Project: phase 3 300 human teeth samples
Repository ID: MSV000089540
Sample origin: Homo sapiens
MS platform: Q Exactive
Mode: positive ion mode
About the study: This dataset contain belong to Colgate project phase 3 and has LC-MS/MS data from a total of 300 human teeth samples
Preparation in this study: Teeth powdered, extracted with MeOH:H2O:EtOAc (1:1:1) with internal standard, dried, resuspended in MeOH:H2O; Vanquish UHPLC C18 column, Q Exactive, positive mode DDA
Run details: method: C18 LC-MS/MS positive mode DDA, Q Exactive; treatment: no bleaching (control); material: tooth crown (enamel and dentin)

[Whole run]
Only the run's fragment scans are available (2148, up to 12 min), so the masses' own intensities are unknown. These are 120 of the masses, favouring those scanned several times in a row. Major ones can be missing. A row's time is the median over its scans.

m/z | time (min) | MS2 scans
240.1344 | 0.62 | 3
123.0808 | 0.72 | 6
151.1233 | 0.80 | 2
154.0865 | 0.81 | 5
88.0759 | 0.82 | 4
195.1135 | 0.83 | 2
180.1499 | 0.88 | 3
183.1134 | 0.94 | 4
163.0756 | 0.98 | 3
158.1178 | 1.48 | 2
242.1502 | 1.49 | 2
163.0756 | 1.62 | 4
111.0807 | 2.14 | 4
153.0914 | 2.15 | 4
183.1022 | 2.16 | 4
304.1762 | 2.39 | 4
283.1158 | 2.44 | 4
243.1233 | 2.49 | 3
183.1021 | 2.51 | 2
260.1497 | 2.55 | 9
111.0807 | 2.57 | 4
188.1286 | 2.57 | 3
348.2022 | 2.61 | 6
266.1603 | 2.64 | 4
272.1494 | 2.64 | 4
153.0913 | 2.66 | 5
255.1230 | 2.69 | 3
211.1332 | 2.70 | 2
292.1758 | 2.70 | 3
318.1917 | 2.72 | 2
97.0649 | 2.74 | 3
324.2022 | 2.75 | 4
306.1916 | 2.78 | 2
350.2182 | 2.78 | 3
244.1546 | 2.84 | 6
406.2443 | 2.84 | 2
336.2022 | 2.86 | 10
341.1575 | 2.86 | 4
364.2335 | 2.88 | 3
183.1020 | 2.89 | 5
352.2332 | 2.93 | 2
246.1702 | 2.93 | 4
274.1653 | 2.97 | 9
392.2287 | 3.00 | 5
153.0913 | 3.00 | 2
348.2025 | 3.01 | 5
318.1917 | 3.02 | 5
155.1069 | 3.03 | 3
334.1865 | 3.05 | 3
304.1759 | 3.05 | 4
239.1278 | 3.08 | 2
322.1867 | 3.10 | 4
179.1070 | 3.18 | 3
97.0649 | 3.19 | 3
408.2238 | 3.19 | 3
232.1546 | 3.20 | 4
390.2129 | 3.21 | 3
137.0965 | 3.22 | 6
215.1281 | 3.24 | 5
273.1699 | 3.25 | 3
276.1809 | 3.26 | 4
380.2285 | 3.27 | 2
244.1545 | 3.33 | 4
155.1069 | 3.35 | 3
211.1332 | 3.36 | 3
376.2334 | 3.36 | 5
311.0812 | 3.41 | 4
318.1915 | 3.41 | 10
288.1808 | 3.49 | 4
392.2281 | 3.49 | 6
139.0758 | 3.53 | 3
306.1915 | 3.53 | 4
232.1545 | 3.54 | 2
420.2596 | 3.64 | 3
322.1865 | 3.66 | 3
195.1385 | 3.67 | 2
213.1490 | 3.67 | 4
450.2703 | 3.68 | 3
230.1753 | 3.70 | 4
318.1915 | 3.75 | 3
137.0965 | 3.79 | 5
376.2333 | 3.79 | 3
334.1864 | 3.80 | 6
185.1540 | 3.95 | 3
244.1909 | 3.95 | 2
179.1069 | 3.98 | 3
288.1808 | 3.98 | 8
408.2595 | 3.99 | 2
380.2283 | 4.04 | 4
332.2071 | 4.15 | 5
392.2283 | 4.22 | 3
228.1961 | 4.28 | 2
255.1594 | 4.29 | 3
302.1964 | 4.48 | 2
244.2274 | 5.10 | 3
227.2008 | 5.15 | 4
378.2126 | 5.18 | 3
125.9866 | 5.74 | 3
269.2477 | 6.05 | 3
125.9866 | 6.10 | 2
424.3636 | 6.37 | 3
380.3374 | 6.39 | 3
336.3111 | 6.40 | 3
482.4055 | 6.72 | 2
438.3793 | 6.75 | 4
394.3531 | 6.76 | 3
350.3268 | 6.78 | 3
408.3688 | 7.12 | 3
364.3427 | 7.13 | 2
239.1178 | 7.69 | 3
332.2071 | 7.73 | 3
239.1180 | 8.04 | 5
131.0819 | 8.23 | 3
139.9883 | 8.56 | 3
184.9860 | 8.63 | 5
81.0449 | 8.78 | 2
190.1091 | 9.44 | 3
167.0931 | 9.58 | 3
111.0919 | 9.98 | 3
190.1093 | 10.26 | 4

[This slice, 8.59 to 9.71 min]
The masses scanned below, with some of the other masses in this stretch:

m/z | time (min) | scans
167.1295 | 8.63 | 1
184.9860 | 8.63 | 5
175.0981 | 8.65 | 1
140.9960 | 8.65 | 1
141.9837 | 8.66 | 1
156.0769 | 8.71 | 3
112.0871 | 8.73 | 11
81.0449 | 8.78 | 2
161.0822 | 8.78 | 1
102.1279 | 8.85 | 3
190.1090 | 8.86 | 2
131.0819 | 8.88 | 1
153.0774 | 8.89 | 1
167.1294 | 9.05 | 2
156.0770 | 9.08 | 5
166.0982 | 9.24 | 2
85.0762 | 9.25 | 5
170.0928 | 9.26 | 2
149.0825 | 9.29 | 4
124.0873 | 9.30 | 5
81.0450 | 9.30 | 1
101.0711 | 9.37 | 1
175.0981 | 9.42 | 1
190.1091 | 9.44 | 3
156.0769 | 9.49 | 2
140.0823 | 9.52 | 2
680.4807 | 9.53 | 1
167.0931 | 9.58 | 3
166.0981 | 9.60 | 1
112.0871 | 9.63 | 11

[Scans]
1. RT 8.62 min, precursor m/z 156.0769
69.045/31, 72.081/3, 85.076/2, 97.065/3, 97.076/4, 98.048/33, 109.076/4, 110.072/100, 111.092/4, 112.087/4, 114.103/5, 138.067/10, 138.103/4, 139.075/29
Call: Likely histidine, NC(Cc1c[nH]cn1)C(=O)O (C6H9N3O2, [M+H]+). Estimated probability 0.78.
Chance of each structure for C6H9N3O2 [M+H]+:
- histidine, NC(Cc1c[nH]cn1)C(=O)O, p=0.78
- not listed, p=0.22
Assigned peaks:
- 69.045: C3H5N2+ loss of C3H5NO2
- 97.076: C5H9N2+ loss of CHNO2
- 110.072: C5H8N3+ histidine immonium
- 138.067: C6H8N3O+ loss of H2O
- 139.075: C6H9N3O+•

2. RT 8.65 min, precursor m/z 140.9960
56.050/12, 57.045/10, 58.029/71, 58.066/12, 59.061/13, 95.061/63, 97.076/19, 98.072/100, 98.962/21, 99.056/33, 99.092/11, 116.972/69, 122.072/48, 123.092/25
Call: Not annotated.

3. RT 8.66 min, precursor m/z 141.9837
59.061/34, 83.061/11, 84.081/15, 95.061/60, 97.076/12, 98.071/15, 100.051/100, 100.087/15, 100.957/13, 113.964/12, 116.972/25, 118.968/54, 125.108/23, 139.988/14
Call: Unknown.

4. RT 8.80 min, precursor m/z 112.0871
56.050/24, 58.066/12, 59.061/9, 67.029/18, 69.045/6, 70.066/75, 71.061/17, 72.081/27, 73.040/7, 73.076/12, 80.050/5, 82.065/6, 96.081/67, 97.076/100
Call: Likely formula C5H9N3 ([M+H]+, ion C5H10N3+). Estimated probability 0.87.
Assigned peaks:
- 56.050: C3H6N+ loss of C2H4N2
- 58.066: C3H8N+ loss of C2H2N2
- 59.061: C2H7N2+ loss of C3H3N
- 67.029: C3H3N2+ loss of C2H7N
- 69.045: C3H5N2+ loss of C2H5N
- 70.066: C4H8N+ loss of CH2N2
- 71.061: C3H7N2+ loss of C2H3N
- 72.081: C4H10N+ loss of CN2
- 73.076: C3H9N2+ loss of C2HN

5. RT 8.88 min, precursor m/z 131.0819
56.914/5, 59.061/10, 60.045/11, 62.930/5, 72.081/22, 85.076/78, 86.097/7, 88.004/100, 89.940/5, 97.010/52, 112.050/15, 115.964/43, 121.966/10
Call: Tentative composition C5H11N2O2+. Much of the strong signal is not assigned to this ion.

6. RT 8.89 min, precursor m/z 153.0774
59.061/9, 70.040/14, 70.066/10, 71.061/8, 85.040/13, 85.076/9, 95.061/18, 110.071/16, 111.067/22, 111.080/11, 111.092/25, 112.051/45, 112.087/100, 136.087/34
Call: Tentative composition C6H9N4O+.

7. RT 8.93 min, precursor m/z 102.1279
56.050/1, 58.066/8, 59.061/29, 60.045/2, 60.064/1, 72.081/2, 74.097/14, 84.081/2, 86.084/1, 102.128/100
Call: Ion formula C6H16N+; adduct and structure open.

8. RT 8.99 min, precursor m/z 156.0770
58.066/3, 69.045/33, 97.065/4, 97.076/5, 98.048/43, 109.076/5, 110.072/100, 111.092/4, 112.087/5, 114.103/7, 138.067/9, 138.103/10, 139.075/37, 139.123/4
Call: Likely histidine, NC(Cc1c[nH]cn1)C(=O)O (C6H9N3O2, [M+H]+). Estimated probability 0.78.
Chance of each structure for C6H9N3O2 [M+H]+:
- histidine, NC(Cc1c[nH]cn1)C(=O)O, p=0.78
- not listed, p=0.22
Assigned peaks:
- 69.045: C3H5N2+ loss of C3H5NO2
- 97.076: C5H9N2+ loss of CHNO2
- 110.072: C5H8N3+ histidine immonium
- 112.087: C5H10N3+ loss of CO2
- 138.067: C6H8N3O+ loss of H2O
- 139.075: C6H9N3O+•

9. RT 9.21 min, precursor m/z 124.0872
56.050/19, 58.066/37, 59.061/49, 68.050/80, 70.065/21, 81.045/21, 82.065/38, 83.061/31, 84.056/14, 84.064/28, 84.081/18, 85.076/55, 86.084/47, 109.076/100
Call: Ion formula C6H10N3+; adduct and structure open. Estimated probability 0.92.
Assigned peaks:
- 56.050: C3H6N+ loss of C3H4N2
- 58.066: C3H8N+ loss of C3H2N2
- 59.061: C2H7N2+ loss of C4H3N
- 68.050: C4H6N+ loss of C2H4N2
- 70.065: C4H8N+ loss of C2H2N2
- 81.045: C4H5N2+ loss of C2H5N
- 82.065: C5H8N+ loss of CH2N2
- 83.061: C4H7N2+ loss of C2H3N
- 84.056: C3H6N3+ loss of C3H4
- 84.081: C5H10N+ loss of CN2
- 85.076: C4H9N2+ loss of C2HN

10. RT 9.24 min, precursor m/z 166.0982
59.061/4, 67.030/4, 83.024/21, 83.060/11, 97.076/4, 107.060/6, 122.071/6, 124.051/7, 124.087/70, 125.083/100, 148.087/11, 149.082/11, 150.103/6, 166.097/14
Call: Likely formula C8H11N3O ([M+H]+, ion C8H12N3O+). Estimated probability 0.86.
Chance of each structure for C8H11N3O [M+H]+:
- N-(2,5-dimethylpyrimidin-4-yl)acetamide, CC(=O)Nc1nc(C)ncc1C (in silico), p=0.09
- CC(=O)Nc1cnc(C)nc1C (in silico), p=0.04
- CC(=O)Nc1nc(C)cnc1C (in silico), p=0.04
- not listed, p=0.83
Assigned peaks:
- 83.024: C3H3N2O+ loss of C5H9N
- 83.060: C4H7N2+ loss of C4H5NO
- 107.060: C6H7N2+ loss of C2H5NO
- 122.071: C6H8N3+ loss of C2H4O
- 124.051: C5H6N3O+ loss of C3H6
- 124.087: C6H10N3+ loss of C2H2O
- 148.087: C8H10N3+ loss of H2O
- 166.097: C8H12N3O+ (precursor)

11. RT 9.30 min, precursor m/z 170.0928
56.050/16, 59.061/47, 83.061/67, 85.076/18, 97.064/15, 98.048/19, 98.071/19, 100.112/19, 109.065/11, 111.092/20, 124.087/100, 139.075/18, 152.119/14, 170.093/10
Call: Likely formula C7H11N3O2 ([M+H]+, ion C7H12N3O2+). Estimated probability 0.76.
Assigned peaks:
- 56.050: C3H6N+
- 59.061: C2H7N2+
- 83.061: C4H7N2+ loss of C3H5NO2
- 85.076: C4H9N2+ loss of C3H3NO2
- 98.071: C4H8N3+ loss of C3H4O2
- 111.092: C6H11N2+ loss of CHNO2
- 124.087: C6H10N3+ loss of CH2O2
- 139.075: C6H9N3O+•
- 170.093: C7H12N3O2+ (precursor)

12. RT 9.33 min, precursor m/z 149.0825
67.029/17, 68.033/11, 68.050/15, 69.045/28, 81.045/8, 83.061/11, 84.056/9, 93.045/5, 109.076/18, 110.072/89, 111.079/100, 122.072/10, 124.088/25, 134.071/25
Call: Tentative composition C7H9N4+. Estimated probability 0.90.
Assigned peaks:
- 67.029: C3H3N2+ loss of C4H6N2
- 68.050: C4H6N+ loss of C3H3N3
- 69.045: C3H5N2+ loss of C4H4N2
- 81.045: C4H5N2+ loss of C3H4N2
- 83.061: C4H7N2+ loss of C3H2N2
- 84.056: C3H6N3+ loss of C4H3N
- 93.045: C5H5N2+ loss of C2H4N2
- 109.076: C6H9N2+ loss of CN2
- 110.072: C5H8N3+ loss of C2HN
- 122.072: C6H8N3+ loss of HCN

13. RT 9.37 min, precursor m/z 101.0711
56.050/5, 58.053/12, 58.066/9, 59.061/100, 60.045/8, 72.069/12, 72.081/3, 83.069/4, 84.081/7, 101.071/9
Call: Likely formula C4H8N2O ([M+H]+, ion C4H9N2O+). Estimated probability 0.82.
Assigned peaks:
- 56.050: C3H6N+ loss of CH3NO
- 58.066: C3H8N+ loss of HNCO
- 59.061: C2H7N2+ loss of C2H2O
- 60.045: C2H6NO+ loss of C2H3N
- 101.071: C4H9N2O+ (precursor)

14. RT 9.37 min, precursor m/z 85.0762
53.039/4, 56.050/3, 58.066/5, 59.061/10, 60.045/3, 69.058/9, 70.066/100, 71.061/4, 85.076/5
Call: Likely formula C4H8N2 ([M+H]+, ion C4H9N2+).

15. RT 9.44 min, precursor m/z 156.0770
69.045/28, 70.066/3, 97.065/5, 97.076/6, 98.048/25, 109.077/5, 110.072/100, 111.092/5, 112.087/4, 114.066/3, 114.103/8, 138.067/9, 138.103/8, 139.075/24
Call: Likely histidine, NC(Cc1c[nH]cn1)C(=O)O (C6H9N3O2, [M+H]+). Estimated probability 0.78.
Chance of each structure for C6H9N3O2 [M+H]+:
- histidine, NC(Cc1c[nH]cn1)C(=O)O, p=0.78
- not listed, p=0.22
Assigned peaks:
- 69.045: C3H5N2+ loss of C3H5NO2
- 97.076: C5H9N2+ loss of CHNO2
- 110.072: C5H8N3+ histidine immonium
- 112.087: C5H10N3+ loss of CO2
- 138.067: C6H8N3O+ loss of H2O
- 139.075: C6H9N3O+•

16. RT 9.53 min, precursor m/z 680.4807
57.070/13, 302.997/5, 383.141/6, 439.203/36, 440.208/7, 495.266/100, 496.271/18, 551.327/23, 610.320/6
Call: [M+NH4]+ of C42H63O4P; a weak lead is Tris(2,4-di-tert-butylphenyl)phosphate, CC(C)(C)c1ccc(OP(=O)(Oc2ccc(C(C)(C)C)cc2C(C)(C)C)Oc2ccc(C(C)(C)C)cc2C(C)(C)C)c(C(C)(C)C)c1 or something close to it. Estimated probability 0.62.
Chance of each structure for C42H63O4P [M+NH4]+:
- Tris(2,4-di-tert-butylphenyl)phosphate, CC(C)(C)c1ccc(OP(=O)(Oc2ccc(C(C)(C)C)cc2C(C)(C)C)Oc2ccc(C(C)(C)C)cc2C(C)(C)C)c(C(C)(C)C)c1, p=0.47
- tris(3,5-ditert-butylphenyl) phosphate, CC(C)(C)c1cc(OP(=O)(Oc2cc(C(C)(C)C)cc(C(C)(C)C)c2)Oc2cc(C(C)(C)C)cc(C(C)(C)C)c2)cc(C(C)(C)C)c1, p=0.03
- not listed, p=0.50
Assigned peaks:
- 57.070: C4H9+
- 383.141: C22H24O4P+
- 439.203: C26H32O4P+
- 495.266: C30H40O4P+

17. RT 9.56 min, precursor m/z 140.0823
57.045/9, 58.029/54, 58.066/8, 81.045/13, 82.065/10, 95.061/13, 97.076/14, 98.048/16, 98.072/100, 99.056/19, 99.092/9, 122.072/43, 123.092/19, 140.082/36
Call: Likely formula C6H9N3O ([M+H]+, ion C6H10N3O+). Estimated probability 0.84.
Assigned peaks:
- 57.045: C2H5N2+ loss of C4H5NO
- 58.029: C2H4NO+ loss of C4H6N2
- 58.066: C3H8N+ loss of C3H2N2O
- 81.045: C4H5N2+ loss of C2H5NO
- 82.065: C5H8N+ loss of CH2N2O
- 95.061: C5H7N2+ loss of CH3NO
- 97.076: C5H9N2+ loss of HNCO
- 98.072: C4H8N3+ loss of C2H2O
- 99.056: C4H7N2O+ loss of C2H3N
- 122.072: C6H8N3+ loss of H2O
- 140.082: C6H10N3O+ (precursor)

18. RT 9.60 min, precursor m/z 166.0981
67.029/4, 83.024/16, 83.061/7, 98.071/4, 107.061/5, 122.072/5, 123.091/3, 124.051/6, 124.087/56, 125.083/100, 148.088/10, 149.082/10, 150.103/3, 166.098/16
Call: Tentative composition C8H12N3O+. A better scan would help confirm this.

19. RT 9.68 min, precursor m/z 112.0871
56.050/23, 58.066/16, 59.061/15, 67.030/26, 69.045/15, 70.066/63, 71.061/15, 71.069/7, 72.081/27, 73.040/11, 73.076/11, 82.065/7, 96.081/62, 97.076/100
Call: Likely formula C5H9N3 ([M+H]+, ion C5H10N3+). Estimated probability 0.87.
Assigned peaks:
- 56.050: C3H6N+ loss of C2H4N2
- 58.066: C3H8N+ loss of C2H2N2
- 59.061: C2H7N2+ loss of C3H3N
- 67.030: C3H3N2+ loss of C2H7N
- 69.045: C3H5N2+ loss of C2H5N
- 70.066: C4H8N+ loss of CH2N2
- 71.061: C3H7N2+ loss of C2H3N
- 72.081: C4H10N+ loss of CN2
- 73.076: C3H9N2+ loss of C2HN

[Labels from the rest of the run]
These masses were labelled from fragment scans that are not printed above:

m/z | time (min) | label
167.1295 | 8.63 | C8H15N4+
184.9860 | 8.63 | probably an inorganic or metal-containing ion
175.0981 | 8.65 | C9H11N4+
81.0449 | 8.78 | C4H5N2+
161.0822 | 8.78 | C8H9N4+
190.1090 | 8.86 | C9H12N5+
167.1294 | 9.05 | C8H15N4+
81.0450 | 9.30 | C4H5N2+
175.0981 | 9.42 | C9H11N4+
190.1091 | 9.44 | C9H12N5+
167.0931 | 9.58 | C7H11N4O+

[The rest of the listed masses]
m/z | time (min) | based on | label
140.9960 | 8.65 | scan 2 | not assigned
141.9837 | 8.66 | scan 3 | not assigned
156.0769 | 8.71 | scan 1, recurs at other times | likely histidine, C6H9N3O2 [M+H]+ (perhaps background, or a peak's tail)
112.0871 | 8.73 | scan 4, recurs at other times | probably C5H9N3 [M+H]+ (perhaps background, or a peak's tail)
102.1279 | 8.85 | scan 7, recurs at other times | probably C6H16N+ (perhaps background, or a peak's tail)
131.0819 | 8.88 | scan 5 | tentatively C5H11N2O2+ (the spectrum may be mixed)
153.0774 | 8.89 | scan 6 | tentatively C6H9N4O+
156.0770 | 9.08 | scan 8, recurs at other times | likely histidine, C6H9N3O2 [M+H]+ (perhaps background, or a peak's tail)
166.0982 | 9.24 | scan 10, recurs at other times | probably C8H11N3O [M+H]+ (perhaps background, or a peak's tail)
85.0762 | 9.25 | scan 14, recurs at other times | probably C4H8N2 [M+H]+ (perhaps background, or a peak's tail)
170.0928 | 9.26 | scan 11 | probably C7H11N3O2 [M+H]+
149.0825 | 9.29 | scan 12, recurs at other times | tentatively C7H9N4+ (perhaps background, or a peak's tail)
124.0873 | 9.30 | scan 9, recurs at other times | C6H10N3+ (perhaps background, or a peak's tail)
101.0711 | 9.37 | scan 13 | probably C4H8N2O [M+H]+
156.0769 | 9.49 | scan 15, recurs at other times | likely histidine, C6H9N3O2 [M+H]+ (perhaps background, or a peak's tail)
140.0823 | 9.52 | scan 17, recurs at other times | probably C6H9N3O [M+H]+ (perhaps background, or a peak's tail)
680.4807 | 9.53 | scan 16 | tentatively Tris(2,4-di-tert-butylphenyl)phosphate or an isomer, C42H63O4P [M+NH4]+, usually a lab contaminant
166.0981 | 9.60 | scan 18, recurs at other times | tentatively C8H12N3O+ (perhaps background, or a peak's tail)
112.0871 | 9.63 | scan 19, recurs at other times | probably C5H9N3 [M+H]+ (perhaps background, or a peak's tail)